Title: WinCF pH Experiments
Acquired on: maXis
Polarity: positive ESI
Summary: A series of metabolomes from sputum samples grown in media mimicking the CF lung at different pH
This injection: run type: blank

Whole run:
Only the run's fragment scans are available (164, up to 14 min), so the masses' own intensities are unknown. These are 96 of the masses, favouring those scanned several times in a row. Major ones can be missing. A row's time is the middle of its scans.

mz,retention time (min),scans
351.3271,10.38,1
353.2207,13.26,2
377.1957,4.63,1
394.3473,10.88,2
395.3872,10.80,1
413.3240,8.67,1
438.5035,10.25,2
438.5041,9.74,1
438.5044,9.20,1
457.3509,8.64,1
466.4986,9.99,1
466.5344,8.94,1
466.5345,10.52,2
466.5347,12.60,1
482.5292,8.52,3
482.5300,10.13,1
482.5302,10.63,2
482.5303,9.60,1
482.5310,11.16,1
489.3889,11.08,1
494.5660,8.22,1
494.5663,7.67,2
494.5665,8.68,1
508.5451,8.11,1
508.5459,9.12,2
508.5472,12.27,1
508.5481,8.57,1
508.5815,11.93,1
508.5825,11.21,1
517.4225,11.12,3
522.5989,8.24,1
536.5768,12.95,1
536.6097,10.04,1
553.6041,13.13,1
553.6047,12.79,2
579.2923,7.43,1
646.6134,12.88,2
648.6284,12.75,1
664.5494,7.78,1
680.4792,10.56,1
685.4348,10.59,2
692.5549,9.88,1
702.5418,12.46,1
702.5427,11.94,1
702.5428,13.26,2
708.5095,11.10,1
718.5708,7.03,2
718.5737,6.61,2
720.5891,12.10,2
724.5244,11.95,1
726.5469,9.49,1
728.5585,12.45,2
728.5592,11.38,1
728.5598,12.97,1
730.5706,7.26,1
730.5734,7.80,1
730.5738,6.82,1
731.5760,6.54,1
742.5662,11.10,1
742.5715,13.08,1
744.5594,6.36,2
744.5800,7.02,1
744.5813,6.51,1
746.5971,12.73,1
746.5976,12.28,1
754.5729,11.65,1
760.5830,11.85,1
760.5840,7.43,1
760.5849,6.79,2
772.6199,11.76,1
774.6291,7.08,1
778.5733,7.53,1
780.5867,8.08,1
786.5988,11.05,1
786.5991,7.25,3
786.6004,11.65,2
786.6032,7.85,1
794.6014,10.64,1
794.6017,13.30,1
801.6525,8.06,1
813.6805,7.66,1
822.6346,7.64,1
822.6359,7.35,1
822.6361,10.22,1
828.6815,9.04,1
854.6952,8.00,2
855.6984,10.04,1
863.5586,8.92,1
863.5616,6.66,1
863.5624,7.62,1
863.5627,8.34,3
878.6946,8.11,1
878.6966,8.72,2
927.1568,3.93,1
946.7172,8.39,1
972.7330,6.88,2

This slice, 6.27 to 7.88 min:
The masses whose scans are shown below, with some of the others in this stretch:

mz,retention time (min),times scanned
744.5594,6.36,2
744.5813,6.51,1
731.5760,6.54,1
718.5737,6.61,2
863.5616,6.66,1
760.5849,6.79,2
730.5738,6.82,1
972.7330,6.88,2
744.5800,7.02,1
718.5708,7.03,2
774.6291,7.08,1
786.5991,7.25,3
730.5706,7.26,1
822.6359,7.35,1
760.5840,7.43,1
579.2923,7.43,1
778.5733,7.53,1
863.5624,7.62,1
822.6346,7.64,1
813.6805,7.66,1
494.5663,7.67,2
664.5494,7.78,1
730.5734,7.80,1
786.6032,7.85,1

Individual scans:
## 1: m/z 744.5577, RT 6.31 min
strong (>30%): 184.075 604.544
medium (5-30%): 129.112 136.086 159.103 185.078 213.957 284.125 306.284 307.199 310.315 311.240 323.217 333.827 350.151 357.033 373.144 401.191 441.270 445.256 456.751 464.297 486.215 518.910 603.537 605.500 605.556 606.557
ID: Mass differences fit C2H8NO4P to 603.537. Low-mass fragments fit 136.086 C7H10N3+.

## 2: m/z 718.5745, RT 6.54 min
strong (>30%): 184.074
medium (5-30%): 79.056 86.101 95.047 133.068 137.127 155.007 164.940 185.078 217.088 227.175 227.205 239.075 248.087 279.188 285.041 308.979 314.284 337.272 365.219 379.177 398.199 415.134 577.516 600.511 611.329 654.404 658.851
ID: Level 3: PC O-32:1 | C40H80NO7P | [M+H]+. Sum composition; the individual chains are not resolved.
Peak formulas, by exact mass: 600.511: C35H71NO4P+; 577.516: C37H69O4+; 337.272: C21H37O3+; 314.284: C22H36N+

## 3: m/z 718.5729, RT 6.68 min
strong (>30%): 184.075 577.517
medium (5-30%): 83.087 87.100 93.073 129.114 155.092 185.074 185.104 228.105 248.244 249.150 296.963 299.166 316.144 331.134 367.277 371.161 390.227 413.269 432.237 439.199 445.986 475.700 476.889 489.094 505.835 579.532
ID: [M+H]+ of PC O-32:1, C40H80NO7P (rule-based lipid annotation).
Peak formulas, by exact mass: 579.532: C37H71O4+; 577.517: C37H69O4+; 249.150: C15H21O3+

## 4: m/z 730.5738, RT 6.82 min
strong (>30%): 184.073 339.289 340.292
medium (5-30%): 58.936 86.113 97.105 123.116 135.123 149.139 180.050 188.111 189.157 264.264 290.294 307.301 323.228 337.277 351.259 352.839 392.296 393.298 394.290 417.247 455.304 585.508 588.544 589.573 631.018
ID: Ion formula probably C41H81NO7P+.

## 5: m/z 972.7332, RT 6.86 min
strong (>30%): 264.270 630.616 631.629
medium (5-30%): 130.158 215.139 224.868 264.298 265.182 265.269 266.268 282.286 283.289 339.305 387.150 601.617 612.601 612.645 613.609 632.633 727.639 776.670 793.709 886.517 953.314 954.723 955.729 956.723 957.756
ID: [M+H]+ of Hex2Cer 42:2;O2, C54H101NO13.
Peak formulas, by exact mass: 955.729: C54H101NO12+•; 954.723: C54H100NO12+ (loss of H2O); 793.709: C53H93O4+; 727.639: C44H87O7+; 630.616: C42H80NO2+; 613.609: C39H81O4+; 612.645: C43H82N+; 387.150: C14H27O12+; 339.305: C25H39+; 265.182: C19H23N+•; 264.270: C18H34N+

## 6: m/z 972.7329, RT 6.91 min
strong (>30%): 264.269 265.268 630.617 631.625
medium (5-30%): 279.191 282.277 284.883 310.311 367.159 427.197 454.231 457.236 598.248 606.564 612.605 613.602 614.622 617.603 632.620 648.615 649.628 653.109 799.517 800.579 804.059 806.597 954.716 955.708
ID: Likely formula C54H101NO13 ([M+H]+, ion C54H102NO13+). Class: Sphingolipids.
Peak formulas, by exact mass: 955.708: C54H99O13+ (loss of NH3); 806.597: C43H84NO12+; 630.617: C42H80NO2+; 614.622: C42H80NO+; 612.605: C42H78NO+; 457.236: C30H33O4+; 427.197: C21H31O9+; 367.159: C15H27O10+; 310.311: C20H40NO+; 282.277: C18H36NO+; 264.269: C18H34N+

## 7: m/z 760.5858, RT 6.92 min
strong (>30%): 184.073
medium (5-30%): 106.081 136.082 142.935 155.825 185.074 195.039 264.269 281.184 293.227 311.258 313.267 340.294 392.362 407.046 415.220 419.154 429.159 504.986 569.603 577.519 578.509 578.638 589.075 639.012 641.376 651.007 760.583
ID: [M+H]+ of PC 34:1, C42H82NO8P (rule-based lipid annotation). Only the total of carbons and double bonds is known.
Peak formulas, by exact mass: 760.583: C42H83NO8P+ precursor; 577.519: C37H69O4+; 569.603: C41H77+; 311.258: C19H35O3+; 293.227: C22H29+; 264.269: C18H34N+

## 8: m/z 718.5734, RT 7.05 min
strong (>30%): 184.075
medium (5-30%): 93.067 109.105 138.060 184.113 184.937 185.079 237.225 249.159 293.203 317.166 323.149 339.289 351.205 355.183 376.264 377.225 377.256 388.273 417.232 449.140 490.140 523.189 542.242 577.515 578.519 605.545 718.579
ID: Lipid: PC O-32:1 (C40H80NO7P, [M+H]+).
Peak formulas, by exact mass: 718.579: C40H81NO7P+ precursor; 577.515: C37H69O4+; 339.289: C21H39O3+; 184.113: C13H14N+

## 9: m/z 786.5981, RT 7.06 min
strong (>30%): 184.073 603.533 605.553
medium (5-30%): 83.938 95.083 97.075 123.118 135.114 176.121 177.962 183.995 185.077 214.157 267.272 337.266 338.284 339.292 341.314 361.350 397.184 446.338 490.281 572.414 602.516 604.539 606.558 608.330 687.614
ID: [M+H]+ of PC 36:2, C44H84NO8P (rule-based lipid annotation). Only the total of carbons and double bonds is known.
Peak formulas, by exact mass: 603.533: C39H71O4+; 602.516: C38H68NO4+; 446.338: C24H49NO4P+; 214.157: C15H20N+

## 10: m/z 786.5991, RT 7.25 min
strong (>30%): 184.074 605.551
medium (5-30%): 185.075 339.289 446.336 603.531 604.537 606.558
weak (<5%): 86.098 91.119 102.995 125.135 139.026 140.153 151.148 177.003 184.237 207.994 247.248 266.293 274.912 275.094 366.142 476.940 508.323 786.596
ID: phosphatidylcholine; PC 36:2; C44H84NO8P; [M+H]+. Sum composition; the individual chains are not resolved.
Peak formulas, by exact mass: 786.596: C44H85NO8P+ precursor; 605.551: C39H73O4+; 603.531: C39H71O4+; 446.336: C24H49NO4P+; 339.289: C21H39O3+; 151.148: C11H19+

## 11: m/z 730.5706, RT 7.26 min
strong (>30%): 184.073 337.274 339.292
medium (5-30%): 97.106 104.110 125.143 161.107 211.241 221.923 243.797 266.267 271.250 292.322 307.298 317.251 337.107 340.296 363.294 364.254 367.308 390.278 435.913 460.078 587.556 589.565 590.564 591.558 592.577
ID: Ion formula probably C41H81NO7P+. A better scan would help confirm this.
Peak formulas, by exact mass: 590.564: C35H77NO3P+; 589.565: C36H78O3P+; 339.292: C24H37N+•; 337.274: C21H37O3+; 307.298: C21H39O+; 211.241: C15H31+

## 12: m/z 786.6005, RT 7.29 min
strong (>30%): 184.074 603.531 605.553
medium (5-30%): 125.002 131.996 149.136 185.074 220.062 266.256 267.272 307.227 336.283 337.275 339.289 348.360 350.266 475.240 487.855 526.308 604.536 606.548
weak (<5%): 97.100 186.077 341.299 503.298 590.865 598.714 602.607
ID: phosphatidylcholine; PC 36:2; C44H84NO8P; [M+H]+.
Peak formulas, by exact mass: 606.548: C38H72NO4+; 603.531: C39H71O4+; 348.360: C24H46N+; 339.289: C21H39O3+; 337.275: C21H37O3+; 307.227: C19H31O3+; 97.100: C7H13+

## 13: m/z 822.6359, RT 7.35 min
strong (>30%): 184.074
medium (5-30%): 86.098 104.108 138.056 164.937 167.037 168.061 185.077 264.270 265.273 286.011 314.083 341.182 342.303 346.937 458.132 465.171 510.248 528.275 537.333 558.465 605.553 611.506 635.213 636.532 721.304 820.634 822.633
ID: Likely the lipid PC O-40:5 (C48H88NO7P, [M+H]+).
Peak formulas, by exact mass: 822.633: C48H89NO7P+ precursor; 636.532: C35H75NO6P+; 611.506: C40H67O4+; 558.465: C32H65NO4P+; 537.333: C30H50O6P+; 264.270: C18H34N+

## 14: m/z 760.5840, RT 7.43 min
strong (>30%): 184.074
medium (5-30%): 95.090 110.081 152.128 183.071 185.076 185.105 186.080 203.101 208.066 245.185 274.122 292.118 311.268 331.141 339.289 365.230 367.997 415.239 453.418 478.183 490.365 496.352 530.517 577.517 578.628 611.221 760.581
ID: Level 3: PC 34:1 | C42H82NO8P | [M+H]+. Sum composition; the individual chains are not resolved.
Peak formulas, by exact mass: 760.581: C42H83NO8P+ precursor; 577.517: C37H69O4+; 530.517: C32H68NO4+; 490.365: C26H53NO5P+; 365.230: C21H33O5+; 339.289: C21H39O3+; 292.118: C15H18NO5+

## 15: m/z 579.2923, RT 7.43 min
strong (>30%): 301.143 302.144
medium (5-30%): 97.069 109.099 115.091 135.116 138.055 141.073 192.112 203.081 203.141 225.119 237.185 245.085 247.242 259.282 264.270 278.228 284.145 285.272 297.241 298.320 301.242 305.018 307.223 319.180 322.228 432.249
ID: Ion formula probably C32H44NaO8+. A better scan would help confirm this.
Peak formulas, by exact mass: 307.223: C17H32NaO3+; 247.242: C18H31+; 237.185: C15H25O2+; 203.141: C12H20NaO+; 135.116: C10H15+

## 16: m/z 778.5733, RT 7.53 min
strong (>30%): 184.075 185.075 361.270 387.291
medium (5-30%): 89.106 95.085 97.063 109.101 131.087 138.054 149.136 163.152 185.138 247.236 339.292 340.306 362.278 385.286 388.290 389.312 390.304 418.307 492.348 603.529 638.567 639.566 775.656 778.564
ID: Ion formula probably C45H81NO7P+.
Peak formulas, by exact mass: 418.307: C22H45NO4P+; 385.286: C22H42O3P+; 339.292: C24H37N+•; 138.054: C7H8NO2+; 109.101: C8H13+; 95.085: C7H11+

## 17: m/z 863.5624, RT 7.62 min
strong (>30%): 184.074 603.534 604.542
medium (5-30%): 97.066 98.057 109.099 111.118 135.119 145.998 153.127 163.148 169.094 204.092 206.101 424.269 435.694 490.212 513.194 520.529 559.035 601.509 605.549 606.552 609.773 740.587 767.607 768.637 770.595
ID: Low-mass fragments fit 163.148 C12H19+, 97.066 C6H9O+.

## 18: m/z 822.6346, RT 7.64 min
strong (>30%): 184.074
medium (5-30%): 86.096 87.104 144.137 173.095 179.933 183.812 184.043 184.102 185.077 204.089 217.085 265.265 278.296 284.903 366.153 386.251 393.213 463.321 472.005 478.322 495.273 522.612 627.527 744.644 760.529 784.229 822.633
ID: [M+H]+ of PC O-40:5, C48H88NO7P (rule-based lipid annotation).
Peak formulas, by exact mass: 822.633: C48H89NO7P+ precursor; 217.085: C13H13O3+; 173.095: C12H13O+; 144.137: C8H18NO+; 86.096: C5H12N+

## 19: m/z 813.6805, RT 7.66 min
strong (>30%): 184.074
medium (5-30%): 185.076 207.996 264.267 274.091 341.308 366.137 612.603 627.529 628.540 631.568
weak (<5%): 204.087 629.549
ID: Fragments are those of a sphingomyelin. Mass fits SM 42:2;O2, C47H93N2O6P, as [M+H]+. Only the total of carbons and double bonds is known.
Peak formulas, by exact mass: 628.540: C37H75NO4P+; 264.267: C18H34N+

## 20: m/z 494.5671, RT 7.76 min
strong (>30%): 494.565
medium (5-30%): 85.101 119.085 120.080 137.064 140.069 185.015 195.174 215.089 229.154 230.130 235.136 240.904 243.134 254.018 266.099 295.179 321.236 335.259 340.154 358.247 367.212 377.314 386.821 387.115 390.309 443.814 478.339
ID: Ion formula probably C34H72N+. A better scan would help confirm this.

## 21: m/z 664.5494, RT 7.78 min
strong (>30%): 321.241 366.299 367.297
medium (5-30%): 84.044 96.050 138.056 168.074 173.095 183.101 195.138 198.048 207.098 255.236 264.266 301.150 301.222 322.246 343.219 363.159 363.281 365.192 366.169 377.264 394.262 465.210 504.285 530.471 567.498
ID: Ion formula probably C40H74NO6+. A better scan would help confirm this.

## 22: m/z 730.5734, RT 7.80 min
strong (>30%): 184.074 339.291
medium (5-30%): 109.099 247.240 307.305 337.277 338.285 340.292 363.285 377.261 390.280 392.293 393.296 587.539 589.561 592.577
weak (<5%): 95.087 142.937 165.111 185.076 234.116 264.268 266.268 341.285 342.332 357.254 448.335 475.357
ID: The ion is C41H81NO7P+.
Peak formulas, by exact mass: 587.539: C39H71O3+; 390.280: C27H36NO+; 357.254: C20H38O3P+; 341.285: C24H37O+; 339.291: C21H39O3+; 338.285: C24H36N+; 337.277: C24H35N+•; 264.268: C18H34N+; 247.240: C18H31+; 165.111: C7H17O4+

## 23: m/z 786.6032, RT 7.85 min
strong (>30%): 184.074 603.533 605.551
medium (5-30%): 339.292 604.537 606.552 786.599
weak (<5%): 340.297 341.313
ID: Fragments are those of a phosphatidylcholine. Mass fits PC 36:2, C44H84NO8P, as [M+H]+.
Peak formulas, by exact mass: 786.599: C44H85NO8P+ precursor; 605.551: C39H73O4+; 603.533: C39H71O4+

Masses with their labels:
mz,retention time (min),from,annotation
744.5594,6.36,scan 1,unknown
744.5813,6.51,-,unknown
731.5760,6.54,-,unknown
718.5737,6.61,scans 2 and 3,"PC O-32:1, C40H80NO7P [M+H]+"
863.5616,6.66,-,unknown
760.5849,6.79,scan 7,"PC 34:1, C42H82NO8P [M+H]+"
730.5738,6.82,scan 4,tentatively C41H81NO7P+
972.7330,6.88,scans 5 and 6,"Hex2Cer 42:2;O2, C54H101NO13 [M+H]+"
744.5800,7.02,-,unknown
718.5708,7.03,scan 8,"PC O-32:1, C40H80NO7P [M+H]+"
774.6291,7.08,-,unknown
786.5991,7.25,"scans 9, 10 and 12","PC 36:2, C44H84NO8P [M+H]+"
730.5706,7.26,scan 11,tentatively C41H81NO7P+
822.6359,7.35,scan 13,"likely PC O-40:5, C48H88NO7P [M+H]+"
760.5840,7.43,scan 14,"PC 34:1, C42H82NO8P [M+H]+"
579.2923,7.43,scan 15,tentatively C32H44NaO8+
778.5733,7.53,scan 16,tentatively C45H81NO7P+
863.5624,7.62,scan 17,unknown
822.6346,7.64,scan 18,"PC O-40:5, C48H88NO7P [M+H]+"
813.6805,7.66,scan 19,"SM 42:2;O2, C47H93N2O6P [M+H]+"
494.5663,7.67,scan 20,tentatively C34H72N+
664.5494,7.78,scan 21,tentatively C40H74NO6+
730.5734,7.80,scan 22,C41H81NO7P+
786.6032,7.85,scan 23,"PC 36:2, C44H84NO8P [M+H]+"